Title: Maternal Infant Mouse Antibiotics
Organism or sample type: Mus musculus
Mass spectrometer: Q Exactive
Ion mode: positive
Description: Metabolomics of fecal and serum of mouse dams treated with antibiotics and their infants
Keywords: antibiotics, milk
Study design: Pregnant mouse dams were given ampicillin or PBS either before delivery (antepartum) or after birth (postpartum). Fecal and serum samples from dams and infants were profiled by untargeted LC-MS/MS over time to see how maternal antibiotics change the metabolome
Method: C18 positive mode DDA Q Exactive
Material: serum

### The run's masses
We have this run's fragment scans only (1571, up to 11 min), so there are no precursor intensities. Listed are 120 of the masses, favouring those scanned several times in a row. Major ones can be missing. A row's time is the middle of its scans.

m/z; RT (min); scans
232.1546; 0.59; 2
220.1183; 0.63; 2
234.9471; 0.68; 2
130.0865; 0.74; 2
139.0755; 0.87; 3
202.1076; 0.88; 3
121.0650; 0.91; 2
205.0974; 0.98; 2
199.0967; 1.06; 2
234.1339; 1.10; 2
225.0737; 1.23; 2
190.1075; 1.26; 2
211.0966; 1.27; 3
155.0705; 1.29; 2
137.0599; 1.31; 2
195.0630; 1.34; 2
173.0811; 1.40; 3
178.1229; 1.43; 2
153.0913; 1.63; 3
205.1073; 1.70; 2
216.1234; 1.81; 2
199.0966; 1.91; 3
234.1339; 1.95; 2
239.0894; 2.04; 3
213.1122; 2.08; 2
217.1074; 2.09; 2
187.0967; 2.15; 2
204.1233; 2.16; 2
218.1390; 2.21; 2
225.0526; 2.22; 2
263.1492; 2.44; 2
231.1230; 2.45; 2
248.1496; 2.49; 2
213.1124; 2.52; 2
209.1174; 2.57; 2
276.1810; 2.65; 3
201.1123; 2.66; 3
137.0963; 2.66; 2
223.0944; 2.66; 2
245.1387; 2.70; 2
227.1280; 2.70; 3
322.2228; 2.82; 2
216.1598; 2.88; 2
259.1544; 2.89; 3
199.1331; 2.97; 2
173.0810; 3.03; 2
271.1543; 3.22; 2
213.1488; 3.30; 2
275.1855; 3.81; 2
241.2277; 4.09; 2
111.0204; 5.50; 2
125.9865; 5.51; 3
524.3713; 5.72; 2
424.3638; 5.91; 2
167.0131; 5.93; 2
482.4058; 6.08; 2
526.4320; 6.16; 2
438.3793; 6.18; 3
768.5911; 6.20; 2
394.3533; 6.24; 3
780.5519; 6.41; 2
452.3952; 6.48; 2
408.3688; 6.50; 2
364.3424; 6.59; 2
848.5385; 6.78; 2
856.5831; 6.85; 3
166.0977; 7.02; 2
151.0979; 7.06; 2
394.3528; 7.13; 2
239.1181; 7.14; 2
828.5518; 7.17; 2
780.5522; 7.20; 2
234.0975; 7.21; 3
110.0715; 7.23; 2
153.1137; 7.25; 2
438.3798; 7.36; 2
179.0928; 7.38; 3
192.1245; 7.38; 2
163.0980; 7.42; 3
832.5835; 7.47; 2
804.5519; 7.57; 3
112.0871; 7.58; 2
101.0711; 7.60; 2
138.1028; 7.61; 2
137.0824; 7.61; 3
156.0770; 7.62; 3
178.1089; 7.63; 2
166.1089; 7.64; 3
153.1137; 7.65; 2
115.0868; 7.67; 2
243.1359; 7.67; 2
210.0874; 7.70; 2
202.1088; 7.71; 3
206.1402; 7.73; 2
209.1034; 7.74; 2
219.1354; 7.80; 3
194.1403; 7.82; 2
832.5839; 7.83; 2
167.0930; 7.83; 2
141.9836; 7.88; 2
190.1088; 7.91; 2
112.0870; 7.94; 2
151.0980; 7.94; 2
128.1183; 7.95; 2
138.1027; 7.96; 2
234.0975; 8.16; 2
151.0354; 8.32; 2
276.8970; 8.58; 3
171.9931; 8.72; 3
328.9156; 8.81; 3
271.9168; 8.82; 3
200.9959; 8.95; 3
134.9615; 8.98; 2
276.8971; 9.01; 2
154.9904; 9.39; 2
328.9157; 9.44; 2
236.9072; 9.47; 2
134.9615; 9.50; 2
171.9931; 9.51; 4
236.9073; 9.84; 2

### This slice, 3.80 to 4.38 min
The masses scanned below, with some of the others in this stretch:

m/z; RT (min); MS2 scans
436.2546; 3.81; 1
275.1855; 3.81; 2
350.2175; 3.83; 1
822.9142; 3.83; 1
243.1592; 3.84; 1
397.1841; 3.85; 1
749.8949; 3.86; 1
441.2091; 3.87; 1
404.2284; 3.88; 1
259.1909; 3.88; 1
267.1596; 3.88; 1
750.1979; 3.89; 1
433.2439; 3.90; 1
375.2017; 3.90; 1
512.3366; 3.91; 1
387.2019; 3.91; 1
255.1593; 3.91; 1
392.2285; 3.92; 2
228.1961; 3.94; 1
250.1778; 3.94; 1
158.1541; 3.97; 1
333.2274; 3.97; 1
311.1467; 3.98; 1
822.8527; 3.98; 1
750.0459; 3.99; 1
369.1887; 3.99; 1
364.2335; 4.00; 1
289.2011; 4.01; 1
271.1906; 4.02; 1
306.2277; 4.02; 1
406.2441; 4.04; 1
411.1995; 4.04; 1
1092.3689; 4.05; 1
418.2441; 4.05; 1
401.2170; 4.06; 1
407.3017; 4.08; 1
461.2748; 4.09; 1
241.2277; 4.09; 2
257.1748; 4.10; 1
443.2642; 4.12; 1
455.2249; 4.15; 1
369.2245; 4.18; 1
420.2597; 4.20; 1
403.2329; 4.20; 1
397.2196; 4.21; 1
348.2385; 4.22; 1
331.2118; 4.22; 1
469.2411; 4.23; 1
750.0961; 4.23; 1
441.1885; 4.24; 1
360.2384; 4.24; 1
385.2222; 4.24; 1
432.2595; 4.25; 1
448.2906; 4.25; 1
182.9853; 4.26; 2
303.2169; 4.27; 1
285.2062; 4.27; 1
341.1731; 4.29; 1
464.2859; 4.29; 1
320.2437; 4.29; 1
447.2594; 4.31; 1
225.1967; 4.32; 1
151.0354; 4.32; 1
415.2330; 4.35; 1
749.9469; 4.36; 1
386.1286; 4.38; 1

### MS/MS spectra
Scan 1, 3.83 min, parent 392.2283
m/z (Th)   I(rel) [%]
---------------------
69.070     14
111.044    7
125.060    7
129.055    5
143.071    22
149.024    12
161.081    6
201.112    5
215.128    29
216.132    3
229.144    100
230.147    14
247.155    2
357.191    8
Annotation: Likely formula C18H30O8 ([M+NH4]+, ion C18H34NO8+).
Candidates for C18H30O8 [M+NH4]+, with the chance of each: CC(C)(COC(=O)CCCCCC(=O)O)COC(=O)CCCCC(=O)O (in silico) 17%; CC(CCOC(=O)CCCCC(=O)O)CCOC(=O)CCCCC(=O)O 3%; none of these 80%
Peak assignments: 69.070 C5H9+; 111.044 C6H7O2+; 125.060 C7H9O2+; 129.055 C6H9O3+; 143.071 C7H11O3+; 149.024 C8H5O3+; 161.081 C7H13O4+; 201.112 C10H17O4+ (C8H17NO4 lost); 215.128 C11H19O4+ (C7H15NO4 lost); 229.144 C12H21O4+ (C6H13NO4 lost); 357.191 C18H29O7+ (H2O + NH3 lost)

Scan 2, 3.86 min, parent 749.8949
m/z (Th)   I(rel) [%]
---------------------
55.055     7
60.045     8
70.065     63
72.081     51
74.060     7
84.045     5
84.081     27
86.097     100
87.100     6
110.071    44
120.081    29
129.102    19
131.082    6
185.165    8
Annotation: Fragments with one fitting formula: 131.082 C5H11N2O2+, 129.102 C6H13N2O+, 120.081 C8H10N+, 110.071 C5H8N3+, 86.097 C5H12N+, 84.081 C5H10N+, 84.045 C4H6NO+, 74.060 C3H8NO+, 72.081 C4H10N+, 70.065 C4H8N+, 60.045 C2H6NO+. Formula: undetermined. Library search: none.

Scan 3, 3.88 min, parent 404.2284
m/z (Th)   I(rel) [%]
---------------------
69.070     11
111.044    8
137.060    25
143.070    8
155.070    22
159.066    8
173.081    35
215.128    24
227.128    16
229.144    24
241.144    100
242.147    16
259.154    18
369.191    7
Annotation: Likely formula C19H30O8 ([M+NH4]+, ion C19H34NO8+).
Candidates for C19H30O8 [M+NH4]+, with the chance of each: CC1(C)COC(=O)CCCCC(=O)OCCOC(=O)CCCCC(=O)OC1 13%; none of these 87%
Peak assignments: 69.070 C5H9+; 111.044 C6H7O2+; 137.060 C8H9O2+; 143.070 C7H11O3+; 155.070 C8H11O3+; 159.066 C7H11O4+; 173.081 C8H13O4+; 215.128 C11H19O4+ (C8H15NO4 lost); 227.128 C12H19O4+ (C7H15NO4 lost); 229.144 C12H21O4+ (C7H13NO4 lost); 241.144 C13H21O4+ (C6H13NO4 lost); 259.154 C13H23O5+ (C6H11NO3 lost); 369.191 C19H29O7+ (H2O + NH3 lost)

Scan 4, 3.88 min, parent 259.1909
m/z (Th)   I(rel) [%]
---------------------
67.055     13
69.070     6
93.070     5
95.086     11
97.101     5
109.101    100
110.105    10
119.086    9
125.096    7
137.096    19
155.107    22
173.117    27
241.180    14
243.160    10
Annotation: Likely formula C14H26O4 ([M+H]+, ion C14H27O4+).
Peak assignments: 67.055 C5H7+ (C9H20O4 lost); 69.070 C5H9+ (C9H18O4 lost); 93.070 C7H9+; 95.086 C7H11+ (C7H16O4 lost); 97.101 C7H13+ (C7H14O4 lost); 109.101 C8H13+ (C6H14O4 lost); 119.086 C9H11+; 125.096 C8H13O+ (C6H14O3 lost); 137.096 C9H13O+; 155.107 C9H15O2+ (C5H12O2 lost); 173.117 C9H17O3+ (C5H10O lost); 241.180 C14H25O3+ (H2O lost); 243.160 C13H23O4+ (CH4 lost)

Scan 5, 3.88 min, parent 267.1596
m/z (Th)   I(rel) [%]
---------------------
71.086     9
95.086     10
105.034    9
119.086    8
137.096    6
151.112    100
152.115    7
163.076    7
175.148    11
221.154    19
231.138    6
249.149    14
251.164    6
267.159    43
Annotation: The ion is C15H23O4+.
Peak assignments: 71.086 C5H11+ (C10H12O4 lost); 95.086 C7H11+ (C8H12O4 lost); 105.034 C7H5O+ (C8H18O3 lost); 119.086 C9H11+ (C6H12O4 lost); 137.096 C9H13O+ (C6H10O3 lost); 151.112 C10H15O+ (C5H8O3 lost); 163.076 C10H11O2+ (C5H12O2 lost); 175.148 C13H19+ (C2H4O4 lost); 221.154 C14H21O2+ (CH2O2 lost); 231.138 C15H19O2+ (2 H2O lost); 249.149 C15H21O3+ (H2O lost); 267.159 C15H23O4+ (precursor)

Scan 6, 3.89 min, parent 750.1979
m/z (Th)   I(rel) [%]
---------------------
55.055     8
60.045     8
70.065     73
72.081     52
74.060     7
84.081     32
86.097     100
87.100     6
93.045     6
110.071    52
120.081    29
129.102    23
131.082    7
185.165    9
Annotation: Fragments with one fitting formula: 131.082 C5H11N2O2+, 129.102 C6H13N2O+, 120.081 C8H10N+, 110.071 C5H8N3+, 93.045 C5H5N2+, 86.097 C5H12N+, 84.081 C5H10N+, 74.060 C3H8NO+, 72.081 C4H10N+, 70.065 C4H8N+, 60.045 C2H6NO+, 55.055 C4H7+. Formula: undetermined. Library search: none.

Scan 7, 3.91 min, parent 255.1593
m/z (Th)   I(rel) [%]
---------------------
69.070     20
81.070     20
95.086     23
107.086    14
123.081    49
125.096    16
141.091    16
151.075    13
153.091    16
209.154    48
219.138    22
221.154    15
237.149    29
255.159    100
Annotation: The ion is C14H23O4+.
Peak assignments: 69.070 C5H9+ (C9H14O4 lost); 81.070 C6H9+ (C8H14O4 lost); 95.086 C7H11+ (C7H12O4 lost); 107.086 C8H11+ (C6H12O4 lost); 123.081 C8H11O+ (C6H12O3 lost); 125.096 C8H13O+ (C6H10O3 lost); 141.091 C8H13O2+ (C6H10O2 lost); 151.075 C9H11O2+ (C5H12O2 lost); 153.091 C9H13O2+ (C5H10O2 lost); 209.154 C13H21O2+ (CH2O2 lost); 219.138 C14H19O2+ (2 H2O lost); 237.149 C14H21O3+ (H2O lost); 255.159 C14H23O4+ (precursor)

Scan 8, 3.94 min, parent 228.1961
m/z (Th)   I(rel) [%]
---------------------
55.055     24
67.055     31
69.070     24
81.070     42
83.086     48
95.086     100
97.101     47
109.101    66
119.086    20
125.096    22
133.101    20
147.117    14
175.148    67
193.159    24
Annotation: The ion is C13H26NO2+. Class: Fatty Acyls.
Peak assignments: 55.055 C4H7+ (C9H19NO2 lost); 67.055 C5H7+ (C8H19NO2 lost); 69.070 C5H9+ (C8H17NO2 lost); 81.070 C6H9+ (C7H17NO2 lost); 83.086 C6H11+ (C7H15NO2 lost); 95.086 C7H11+ (C6H15NO2 lost); 97.101 C7H13+ (C6H13NO2 lost); 109.101 C8H13+ (C5H13NO2 lost); 119.086 C9H11+; 125.096 C8H13O+ (C5H13NO lost); 133.101 C10H13+; 147.117 C11H15+; 175.148 C13H19+ (2 H2O + NH3 lost); 193.159 C13H21O+ (H2O + NH3 lost)

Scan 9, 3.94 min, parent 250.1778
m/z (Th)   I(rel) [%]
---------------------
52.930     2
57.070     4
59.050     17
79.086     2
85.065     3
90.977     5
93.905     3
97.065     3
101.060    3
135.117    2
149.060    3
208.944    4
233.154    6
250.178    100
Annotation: [M+Na]+ of C13H25NO2; a weak lead is 13-aminotridec-8-enoic acid, NCCCCC=CCCCCCCC(=O)O or something close to it. Class: Fatty Acyls. This ion alone may not settle the call.
Peak assignments: 57.070 C4H9+ (C9H16NNaO2 lost); 59.050 C3H7O+ (C10H18NNaO lost); 85.065 C5H9O+ (C8H16NNaO lost); 97.065 C6H9O+ (C7H16NNaO lost); 101.060 C5H9O2+ (C8H16NNa lost); 135.117 C10H15+; 250.178 C13H25NNaO2+ (precursor)

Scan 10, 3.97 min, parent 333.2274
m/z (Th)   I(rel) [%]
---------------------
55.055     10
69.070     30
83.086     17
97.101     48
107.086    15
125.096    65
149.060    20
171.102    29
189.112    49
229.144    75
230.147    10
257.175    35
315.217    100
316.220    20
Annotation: Likely formula C17H32O6 ([M+H]+, ion C17H33O6+).
Peak assignments: 55.055 C4H7+; 69.070 C5H9+; 83.086 C6H11+; 97.101 C7H13+; 107.086 C8H11+; 125.096 C8H13O+; 149.060 C9H9O2+; 171.102 C9H15O3+ (C8H18O3 lost); 189.112 C9H17O4+ (C8H16O2 lost); 229.144 C12H21O4+ (C5H12O2 lost); 257.175 C14H25O4+ (C3H8O2 lost); 315.217 C17H31O5+ (H2O lost)

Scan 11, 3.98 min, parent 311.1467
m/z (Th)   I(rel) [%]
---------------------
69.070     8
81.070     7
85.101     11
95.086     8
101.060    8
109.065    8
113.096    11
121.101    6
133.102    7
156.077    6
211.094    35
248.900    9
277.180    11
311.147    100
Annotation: Likely formula C14H24O6 ([M+Na]+, ion C14H24NaO6+). This ion alone may not settle the call.
Peak assignments: 69.070 C5H9+; 81.070 C6H9+; 85.101 C6H13+; 95.086 C7H11+; 101.060 C5H9O2+; 109.065 C7H9O+; 113.096 C7H13O+ (C7H11NaO5 lost); 121.101 C9H13+ (C5H11NaO6 lost); 133.102 C10H13+; 211.094 C9H16NaO4+ (C5H8O2 lost); 311.147 C14H24NaO6+ (precursor)

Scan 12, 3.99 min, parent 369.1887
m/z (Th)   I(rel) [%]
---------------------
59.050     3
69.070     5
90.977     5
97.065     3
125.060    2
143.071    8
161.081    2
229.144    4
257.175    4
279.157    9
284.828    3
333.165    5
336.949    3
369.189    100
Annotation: Tentative composition C17H30NaO7+. This ion alone may not settle the call.
Peak assignments: 59.050 C3H7O+; 69.070 C5H9+; 97.065 C6H9O+; 125.060 C7H9O2+; 143.071 C7H11O3+; 161.081 C7H13O4+; 229.144 C12H21O4+ (C5H9NaO3 lost); 257.175 C14H25O4+ (C3H5NaO3 lost); 279.157 C14H24NaO4+ (C3H6O3 lost); 369.189 C17H30NaO7+ (precursor)

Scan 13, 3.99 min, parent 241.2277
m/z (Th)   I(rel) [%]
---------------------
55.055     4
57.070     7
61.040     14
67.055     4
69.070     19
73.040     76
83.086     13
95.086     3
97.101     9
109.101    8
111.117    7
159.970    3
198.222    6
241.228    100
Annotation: Likely formula C14H28N2O ([M+H]+, ion C14H29N2O+).
Candidates for C14H28N2O [M+H]+, with the chance of each: 4-undecylimidazolidin-2-one, CCCCCCCCCCCC1CNC(=O)N1 8%; 5,5-dipentyl-1,3-diazinan-2-one, CCCCCC1(CCCCC)CNC(=O)NC1 7%; 4,5,6-tri(propan-2-yl)-1,3-diazepan-2-one, CC(C)C1CNC(=O)NC(C(C)C)C1C(C)C 4%; CCCCCC1(CCCCC)CCNC(=O)N1 (in silico) 3%; none of these 78%
Peak assignments: 55.055 C4H7+ (C10H22N2O lost); 57.070 C4H9+ (C10H20N2O lost); 67.055 C5H7+ (C9H22N2O lost); 69.070 C5H9+ (C9H20N2O lost); 73.040 C2H5N2O+ (C12H24 lost); 83.086 C6H11+ (C8H18N2O lost); 97.101 C7H13+ (C7H16N2O lost); 109.101 C8H13+ (C6H16N2O lost); 111.117 C8H15+ (C6H14N2O lost); 198.222 C13H28N+ (HNCO lost); 241.228 C14H29N2O+ (precursor)

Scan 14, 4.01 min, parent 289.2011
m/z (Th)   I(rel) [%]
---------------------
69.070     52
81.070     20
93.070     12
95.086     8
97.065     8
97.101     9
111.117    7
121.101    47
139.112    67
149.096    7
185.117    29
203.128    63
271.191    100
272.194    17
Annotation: [M+H]+ of C15H28O5; best candidate, uncertain: neopentyl glycol sebacate, CC(C)(CO)COC(=O)CCCCCCCCC(=O)O.
Candidates for C15H28O5 [M+H]+, with the chance of each: neopentyl glycol sebacate, CC(C)(CO)COC(=O)CCCCCCCCC(=O)O 51%; 10-(5-hydroxypentoxy)-10-oxodecanoic acid, O=C(O)CCCCCCCCC(=O)OCCCCCO 4%; 10-(4-hydroxypentoxy)-10-oxodecanoic acid, CC(O)CCCOC(=O)CCCCCCCCC(=O)O 4%; none of these 41%
Peak assignments: 69.070 C5H9+; 81.070 C6H9+; 93.070 C7H9+; 95.086 C7H11+ (C8H18O5 lost); 97.065 C6H9O+ (C9H20O4 lost); 97.101 C7H13+ (C8H16O5 lost); 111.117 C8H15+ (C7H14O5 lost); 121.101 C9H13+; 139.112 C9H15O+ (C6H14O4 lost); 149.096 C10H13O+; 185.117 C10H17O3+ (C5H12O2 lost); 203.128 C10H19O4+ (C5H10O lost); 271.191 C15H27O4+ (H2O lost)

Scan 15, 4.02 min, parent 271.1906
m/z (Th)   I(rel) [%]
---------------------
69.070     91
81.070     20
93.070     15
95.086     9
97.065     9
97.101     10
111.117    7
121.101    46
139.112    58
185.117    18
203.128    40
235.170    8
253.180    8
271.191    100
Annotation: Comes out with scan 14, and together they fit one molecule, C15H28O5, as [M+H]+ there and [M+H-H2O]+ here. The ion is then C15H27O4+.
Peak assignments: 69.070 C5H9+; 81.070 C6H9+ (C9H18O4 lost); 93.070 C7H9+ (C8H18O4 lost); 95.086 C7H11+ (C8H16O4 lost); 97.065 C6H9O+ (C9H18O3 lost); 97.101 C7H13+ (C8H14O4 lost); 111.117 C8H15+ (C7H12O4 lost); 121.101 C9H13+ (C6H14O4 lost); 139.112 C9H15O+ (C6H12O3 lost); 185.117 C10H17O3+ (C5H10O lost); 203.128 C10H19O4+ (C5H8 lost); 235.170 C15H23O2+ (2 H2O lost); 253.180 C15H25O3+ (H2O lost); 271.191 C15H27O4+ (precursor)

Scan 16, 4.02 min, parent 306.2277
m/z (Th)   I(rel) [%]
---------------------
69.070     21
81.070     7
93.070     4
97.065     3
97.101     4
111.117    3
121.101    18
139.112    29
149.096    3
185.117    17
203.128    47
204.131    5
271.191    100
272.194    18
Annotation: Appears at about the same time as scan 14, and together they fit one molecule, C15H28O5, as [M+H]+ there and [M+NH4]+ here. The ion is then C15H32NO5+.
Candidates for C15H28O5 [M+NH4]+, with the chance of each: neopentyl glycol sebacate, CC(C)(CO)COC(=O)CCCCCCCCC(=O)O 44%; none of these 56%
Peak assignments: 69.070 C5H9+; 81.070 C6H9+; 121.101 C9H13+; 139.112 C9H15O+; 203.128 C10H19O4+ (C5H13NO lost); 271.191 C15H27O4+ (H2O + NH3 lost)

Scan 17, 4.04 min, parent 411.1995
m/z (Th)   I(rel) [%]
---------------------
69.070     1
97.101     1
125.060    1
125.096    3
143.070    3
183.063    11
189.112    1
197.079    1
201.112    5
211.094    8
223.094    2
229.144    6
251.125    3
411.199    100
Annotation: Likely formula C19H32O8 ([M+Na]+, ion C19H32NaO8+).
Peak assignments: 69.070 C5H9+; 97.101 C7H13+; 125.060 C7H9O2+; 125.096 C8H13O+; 143.070 C7H11O3+; 183.063 C7H12NaO4+; 189.112 C9H17O4+; 197.079 C8H14NaO4+; 201.112 C10H17O4+; 211.094 C9H16NaO4+; 223.094 C10H16NaO4+ (C9H16O4 lost); 229.144 C12H21O4+ (C7H11NaO4 lost); 251.125 C12H20NaO4+ (C7H12O4 lost); 411.199 C19H32NaO8+ (precursor)

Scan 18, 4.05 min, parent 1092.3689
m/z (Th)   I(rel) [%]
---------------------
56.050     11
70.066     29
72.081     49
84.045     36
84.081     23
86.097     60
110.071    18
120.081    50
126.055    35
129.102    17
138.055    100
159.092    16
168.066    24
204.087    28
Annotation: Fragments with one fitting formula: 168.066 C8H10NO3+, 159.092 C10H11N2+, 138.055 C7H8NO2+, 129.102 C6H13N2O+, 126.055 C6H8NO2+, 120.081 C8H10N+, 110.071 C5H8N3+, 86.097 C5H12N+, 84.081 C5H10N+, 84.045 C4H6NO+, 72.081 C4H10N+, 70.066 C4H8N+, 56.050 C3H6N+. Formula: undetermined. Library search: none.

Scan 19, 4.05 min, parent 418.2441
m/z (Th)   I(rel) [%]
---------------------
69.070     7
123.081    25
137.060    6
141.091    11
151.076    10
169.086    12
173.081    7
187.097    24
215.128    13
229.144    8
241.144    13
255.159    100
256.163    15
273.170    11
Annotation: Likely formula C20H32O8 ([M+NH4]+, ion C20H36NO8+).
Peak assignments: 69.070 C5H9+; 123.081 C8H11O+; 137.060 C8H9O2+; 141.091 C8H13O2+; 151.076 C9H11O2+; 169.086 C9H13O3+; 173.081 C8H13O4+; 187.097 C9H15O4+; 215.128 C11H19O4+; 229.144 C12H21O4+ (C8H15NO4 lost); 241.144 C13H21O4+ (C7H15NO4 lost); 255.159 C14H23O4+ (C6H13NO4 lost); 273.170 C14H25O5+ (C6H11NO3 lost)

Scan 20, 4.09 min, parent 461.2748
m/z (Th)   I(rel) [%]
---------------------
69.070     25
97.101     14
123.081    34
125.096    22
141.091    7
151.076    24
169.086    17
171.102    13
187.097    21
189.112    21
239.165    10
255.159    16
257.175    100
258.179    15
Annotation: Likely formula C23H40O9 ([M+H]+, ion C23H41O9+).
Peak assignments: 69.070 C5H9+; 97.101 C7H13+; 123.081 C8H11O+; 125.096 C8H13O+; 141.091 C8H13O2+; 151.076 C9H11O2+; 169.086 C9H13O3+; 171.102 C9H15O3+; 187.097 C9H15O4+; 189.112 C9H17O4+; 239.165 C14H23O3+; 255.159 C14H23O4+; 257.175 C14H25O4+

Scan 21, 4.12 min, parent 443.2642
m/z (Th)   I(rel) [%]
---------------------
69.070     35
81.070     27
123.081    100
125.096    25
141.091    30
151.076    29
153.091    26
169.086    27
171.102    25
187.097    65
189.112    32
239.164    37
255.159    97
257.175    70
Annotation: Appears at about the same time as scan 20, and the two masses fit one molecule, C23H40O9, as [M+H]+ there and [M+H-H2O]+ here. So this ion is probably C23H39O8+.
Peak assignments: 69.070 C5H9+; 81.070 C6H9+; 123.081 C8H11O+; 125.096 C8H13O+; 141.091 C8H13O2+; 151.076 C9H11O2+; 153.091 C9H13O2+; 169.086 C9H13O3+; 171.102 C9H15O3+; 187.097 C9H15O4+; 189.112 C9H17O4+; 239.164 C14H23O3+; 255.159 C14H23O4+ (C9H16O4 lost); 257.175 C14H25O4+ (C9H14O4 lost)

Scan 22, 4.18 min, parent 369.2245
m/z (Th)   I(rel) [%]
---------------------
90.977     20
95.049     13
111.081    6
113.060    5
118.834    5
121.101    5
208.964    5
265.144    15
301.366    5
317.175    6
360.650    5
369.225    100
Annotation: Fragments with one fitting formula: 121.101 C9H13+, 113.060 C6H9O2+, 111.081 C7H11O+, 95.049 C6H7O+. Formula: undetermined. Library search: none.

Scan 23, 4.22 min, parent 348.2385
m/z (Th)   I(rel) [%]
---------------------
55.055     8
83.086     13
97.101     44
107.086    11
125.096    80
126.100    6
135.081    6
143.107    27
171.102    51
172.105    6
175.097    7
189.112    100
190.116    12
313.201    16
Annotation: Likely formula C17H30O6 ([M+NH4]+, ion C17H34NO6+).
Peak assignments: 55.055 C4H7+; 83.086 C6H11+; 97.101 C7H13+; 107.086 C8H11+; 125.096 C8H13O+; 135.081 C9H11O+; 143.107 C8H15O2+; 171.102 C9H15O3+ (C8H19NO3 lost); 175.097 C8H15O4+ (C9H19NO2 lost); 189.112 C9H17O4+ (C8H17NO2 lost); 313.201 C17H29O5+ (H2O + NH3 lost)

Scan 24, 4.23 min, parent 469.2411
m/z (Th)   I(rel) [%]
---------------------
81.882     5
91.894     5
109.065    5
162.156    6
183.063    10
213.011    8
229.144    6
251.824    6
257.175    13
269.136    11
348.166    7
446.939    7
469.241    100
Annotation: Likely formula C22H38O9 ([M+Na]+, ion C22H38NaO9+). This ion alone may not settle the call.
Peak assignments: 109.065 C7H9O+; 183.063 C7H12NaO4+; 229.144 C12H21O4+; 257.175 C14H25O4+; 269.136 C12H22NaO5+; 469.241 C22H38NaO9+ (precursor)

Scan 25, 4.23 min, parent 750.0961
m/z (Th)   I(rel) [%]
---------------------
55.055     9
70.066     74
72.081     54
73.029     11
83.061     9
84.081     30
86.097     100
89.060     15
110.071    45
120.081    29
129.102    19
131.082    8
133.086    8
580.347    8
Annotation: Fragments with one fitting formula: 133.086 C6H13O3+, 131.082 C5H11N2O2+, 129.102 C6H13N2O+, 120.081 C8H10N+, 110.071 C5H8N3+, 89.060 C4H9O2+, 86.097 C5H12N+, 84.081 C5H10N+, 83.061 C4H7N2+, 73.029 C3H5O2+, 72.081 C4H10N+, 70.066 C4H8N+, 55.055 C4H7+. Formula: undetermined. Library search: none.

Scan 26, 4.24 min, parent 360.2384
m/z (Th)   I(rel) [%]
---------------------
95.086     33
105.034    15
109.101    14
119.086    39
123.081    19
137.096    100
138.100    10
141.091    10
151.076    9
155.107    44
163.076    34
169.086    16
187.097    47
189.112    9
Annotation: The ion is C18H34NO6+.
Peak assignments: 95.086 C7H11+; 105.034 C7H5O+; 109.101 C8H13+; 119.086 C9H11+; 123.081 C8H11O+; 137.096 C9H13O+; 141.091 C8H13O2+; 151.076 C9H11O2+; 155.107 C9H15O2+; 163.076 C10H11O2+; 169.086 C9H13O3+ (C9H21NO3 lost); 187.097 C9H15O4+ (C9H19NO2 lost); 189.112 C9H17O4+ (C9H17NO2 lost)

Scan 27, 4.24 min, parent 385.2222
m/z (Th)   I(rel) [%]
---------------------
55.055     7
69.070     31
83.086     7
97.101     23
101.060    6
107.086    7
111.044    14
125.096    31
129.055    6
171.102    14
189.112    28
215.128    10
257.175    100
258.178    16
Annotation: The ion is C20H33O7+. This ion alone may not settle the call.
Peak assignments: 55.055 C4H7+; 69.070 C5H9+; 83.086 C6H11+; 97.101 C7H13+; 101.060 C5H9O2+; 107.086 C8H11+; 111.044 C6H7O2+; 125.096 C8H13O+; 129.055 C6H9O3+; 171.102 C9H15O3+; 189.112 C9H17O4+ (C11H16O3 lost); 215.128 C11H19O4+ (C9H14O3 lost); 257.175 C14H25O4+ (C6H8O3 lost)

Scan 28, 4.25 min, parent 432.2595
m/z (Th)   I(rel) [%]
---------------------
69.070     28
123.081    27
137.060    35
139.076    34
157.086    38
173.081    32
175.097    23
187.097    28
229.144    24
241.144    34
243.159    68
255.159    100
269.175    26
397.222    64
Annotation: Likely formula C21H34O8 ([M+NH4]+, ion C21H38NO8+).
Peak assignments: 69.070 C5H9+; 123.081 C8H11O+; 137.060 C8H9O2+; 139.076 C8H11O2+; 157.086 C8H13O3+; 173.081 C8H13O4+; 175.097 C8H15O4+; 187.097 C9H15O4+; 229.144 C12H21O4+; 241.144 C13H21O4+ (C8H17NO4 lost); 243.159 C13H23O4+ (C8H15NO4 lost); 255.159 C14H23O4+ (C7H15NO4 lost); 269.175 C15H25O4+ (C6H13NO4 lost); 397.222 C21H33O7+ (H2O + NH3 lost)

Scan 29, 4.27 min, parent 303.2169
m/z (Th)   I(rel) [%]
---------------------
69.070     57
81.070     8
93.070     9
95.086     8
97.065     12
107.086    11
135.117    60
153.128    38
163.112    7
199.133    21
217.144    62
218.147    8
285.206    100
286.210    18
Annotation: Likely formula C16H30O5 ([M+H]+, ion C16H31O5+).
Candidates for C16H30O5 [M+H]+, with the chance of each: CC(C)(CO)COC(=O)CCCCCCCCCC(=O)O (in silico) 18%; none of these 82%
Peak assignments: 69.070 C5H9+; 81.070 C6H9+; 93.070 C7H9+; 95.086 C7H11+; 97.065 C6H9O+; 107.086 C8H11+; 135.117 C10H15+; 153.128 C10H17O+ (C6H14O4 lost); 163.112 C11H15O+; 199.133 C11H19O3+ (C5H12O2 lost); 217.144 C11H21O4+ (C5H10O lost); 285.206 C16H29O4+ (H2O lost)

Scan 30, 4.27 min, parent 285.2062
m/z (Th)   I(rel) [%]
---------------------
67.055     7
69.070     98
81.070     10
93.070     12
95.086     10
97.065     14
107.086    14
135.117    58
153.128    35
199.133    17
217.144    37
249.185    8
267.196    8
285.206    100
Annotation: Elutes with scan 29, and together they fit one molecule, C16H30O5, as [M+H]+ there and [M+H-H2O]+ here. So this ion is probably C16H29O4+.
Peak assignments: 67.055 C5H7+; 69.070 C5H9+; 81.070 C6H9+; 93.070 C7H9+ (C9H20O4 lost); 95.086 C7H11+ (C9H18O4 lost); 97.065 C6H9O+ (C10H20O3 lost); 107.086 C8H11+ (C8H18O4 lost); 135.117 C10H15+ (C6H14O4 lost); 153.128 C10H17O+ (C6H12O3 lost); 199.133 C11H19O3+ (C5H10O lost); 217.144 C11H21O4+ (C5H8 lost); 249.185 C16H25O2+ (2 H2O lost); 267.196 C16H27O3+ (H2O lost); 285.206 C16H29O4+ (precursor)

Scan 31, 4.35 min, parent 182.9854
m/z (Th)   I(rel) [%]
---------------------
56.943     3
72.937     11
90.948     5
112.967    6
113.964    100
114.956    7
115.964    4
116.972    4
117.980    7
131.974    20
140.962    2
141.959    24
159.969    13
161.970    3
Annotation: Likely inorganic or metal-containing ion.

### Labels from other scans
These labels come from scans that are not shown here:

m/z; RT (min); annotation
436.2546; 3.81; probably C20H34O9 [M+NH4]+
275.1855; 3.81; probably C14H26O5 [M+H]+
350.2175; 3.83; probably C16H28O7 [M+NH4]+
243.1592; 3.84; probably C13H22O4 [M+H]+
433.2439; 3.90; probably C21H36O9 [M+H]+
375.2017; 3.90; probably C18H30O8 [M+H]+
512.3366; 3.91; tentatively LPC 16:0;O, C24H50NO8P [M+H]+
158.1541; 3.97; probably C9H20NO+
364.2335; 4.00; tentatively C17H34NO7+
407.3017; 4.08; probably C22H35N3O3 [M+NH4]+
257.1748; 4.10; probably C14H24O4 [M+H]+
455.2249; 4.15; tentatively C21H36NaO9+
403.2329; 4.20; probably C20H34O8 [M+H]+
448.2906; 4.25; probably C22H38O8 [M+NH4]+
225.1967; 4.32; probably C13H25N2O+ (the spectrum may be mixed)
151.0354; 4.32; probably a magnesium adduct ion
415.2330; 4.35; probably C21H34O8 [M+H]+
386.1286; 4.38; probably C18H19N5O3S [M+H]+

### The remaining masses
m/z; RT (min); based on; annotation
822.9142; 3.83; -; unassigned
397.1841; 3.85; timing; probably [M+Na]+ of the molecule that gives 392.2285 (C18H30O8)
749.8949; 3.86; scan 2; unassigned
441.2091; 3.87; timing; probably [M+Na]+ of the molecule that gives 436.2546 (C20H34O9)
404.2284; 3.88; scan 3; probably C19H30O8 [M+NH4]+
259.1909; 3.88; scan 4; probably C14H26O4 [M+H]+
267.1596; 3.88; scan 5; C15H23O4+
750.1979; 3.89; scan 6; unassigned
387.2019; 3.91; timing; probably [M+H]+ of the molecule that gives 404.2284 (C19H30O8)
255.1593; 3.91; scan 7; C14H23O4+
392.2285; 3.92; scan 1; probably C18H30O8 [M+NH4]+
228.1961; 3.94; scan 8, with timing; probably [M+H]+ of the molecule that gives 250.1778 (tentatively 13-aminotridec-8-enoic acid or an isomer)
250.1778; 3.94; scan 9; tentatively 13-aminotridec-8-enoic acid or an isomer, C13H25NO2 [M+Na]+
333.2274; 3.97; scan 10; probably C17H32O6 [M+H]+
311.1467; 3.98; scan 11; probably C14H24O6 [M+Na]+
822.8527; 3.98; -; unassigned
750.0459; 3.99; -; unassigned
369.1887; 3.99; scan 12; tentatively C17H30NaO7+
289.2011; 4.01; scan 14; tentatively neopentyl glycol sebacate, C15H28O5 [M+H]+, usually a lab contaminant
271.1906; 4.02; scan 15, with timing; probably [M+H-H2O]+ of the molecule that gives 289.2011 (tentatively neopentyl glycol sebacate), usually a lab contaminant
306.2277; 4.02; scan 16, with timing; probably [M+NH4]+ of the molecule that gives 289.2011 (tentatively neopentyl glycol sebacate), usually a lab contaminant
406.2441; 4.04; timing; probably [M+NH4]+ of the molecule that gives 411.1995 (C19H32O8)
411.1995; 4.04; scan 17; probably C19H32O8 [M+Na]+
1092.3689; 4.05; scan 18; unassigned
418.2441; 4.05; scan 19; probably C20H32O8 [M+NH4]+
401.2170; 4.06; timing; probably [M+H]+ of the molecule that gives 418.2441 (C20H32O8)
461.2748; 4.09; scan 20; probably C23H40O9 [M+H]+
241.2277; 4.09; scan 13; probably C14H28N2O [M+H]+
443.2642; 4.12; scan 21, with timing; probably [M+H-H2O]+ of the molecule that gives 461.2748 (C23H40O9)
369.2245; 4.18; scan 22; unassigned
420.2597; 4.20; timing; probably [M+NH4]+ of the molecule that gives 403.2329 (C20H34O8)
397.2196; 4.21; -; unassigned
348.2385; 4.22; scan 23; probably C17H30O6 [M+NH4]+
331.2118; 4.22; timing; probably [M+H]+ of the molecule that gives 348.2385 (C17H30O6)
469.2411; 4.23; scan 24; probably C22H38O9 [M+Na]+
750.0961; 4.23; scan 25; unassigned
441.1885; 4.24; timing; probably [M+K]+ of the molecule that gives 403.2329 (C20H34O8)
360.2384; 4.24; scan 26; C18H34NO6+
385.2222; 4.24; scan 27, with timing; probably [M+H-H2O]+ of the molecule that gives 403.2329 (C20H34O8)
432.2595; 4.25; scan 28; probably C21H34O8 [M+NH4]+
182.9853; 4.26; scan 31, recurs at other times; probably an inorganic or metal-containing ion (perhaps background, or a peak's tail)
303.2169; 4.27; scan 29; probably C16H30O5 [M+H]+
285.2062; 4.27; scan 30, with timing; probably [M+H-H2O]+ of the molecule that gives 303.2169 (C16H30O5)
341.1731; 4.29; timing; probably [M+K]+ of the molecule that gives 303.2169 (C16H30O5)
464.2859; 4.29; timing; probably [M+NH4]+ of the molecule that gives 469.2411 (C22H38O9)
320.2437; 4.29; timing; probably [M+NH4]+ of the molecule that gives 303.2169 (C16H30O5)
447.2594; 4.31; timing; probably [M+H]+ of the molecule that gives 469.2411 (C22H38O9)
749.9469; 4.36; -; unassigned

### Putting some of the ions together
- At 3.81 min, 2 masses probably come from one molecule, C20H34O9: 436.2546 [M+NH4]+ and 441.2091 [M+Na]+.
- At 3.88 min, 2 masses probably come from one molecule, C19H30O8: 404.2284 [M+NH4]+ and 387.2019 [M+H]+.
- At 3.92 min, 2 masses probably come from one molecule, C18H30O8: 392.2285 [M+NH4]+ and 397.1841 [M+Na]+.
- At 3.94 min, 2 masses probably come from one molecule, tentatively 13-aminotridec-8-enoic acid or an isomer (C13H25NO2): 250.1778 [M+Na]+ and 228.1961 [M+H]+.
- At 4.01 min, 3 masses probably come from one molecule, tentatively neopentyl glycol sebacate (C15H28O5), usually a lab contaminant: 289.2011 [M+H]+, 306.2277 [M+NH4]+ and 271.1906 [M+H-H2O]+.
- At 4.04 min, 2 masses probably come from one molecule, C19H32O8: 411.1995 [M+Na]+ and 406.2441 [M+NH4]+.
- At 4.05 min, 2 masses probably come from one molecule, C20H32O8: 418.2441 [M+NH4]+ and 401.2170 [M+H]+.
- At 4.09 min, 2 masses probably come from one molecule, C23H40O9: 461.2748 [M+H]+ and 443.2642 [M+H-H2O]+.
- At 4.20 min, 4 masses probably come from one molecule, C20H34O8: 403.2329 [M+H]+, 420.2597 [M+NH4]+, 441.1885 [M+K]+ and 385.2222 [M+H-H2O]+.
- At 4.22 min, 2 masses probably come from one molecule, C17H30O6: 348.2385 [M+NH4]+ and 331.2118 [M+H]+.
- At 4.23 min, 3 masses probably come from one molecule, C22H38O9: 469.2411 [M+Na]+, 447.2594 [M+H]+ and 464.2859 [M+NH4]+.
- At 4.27 min, 4 masses probably come from one molecule, C16H30O5: 303.2169 [M+H]+, 320.2437 [M+NH4]+, 341.1731 [M+K]+ and 285.2062 [M+H-H2O]+.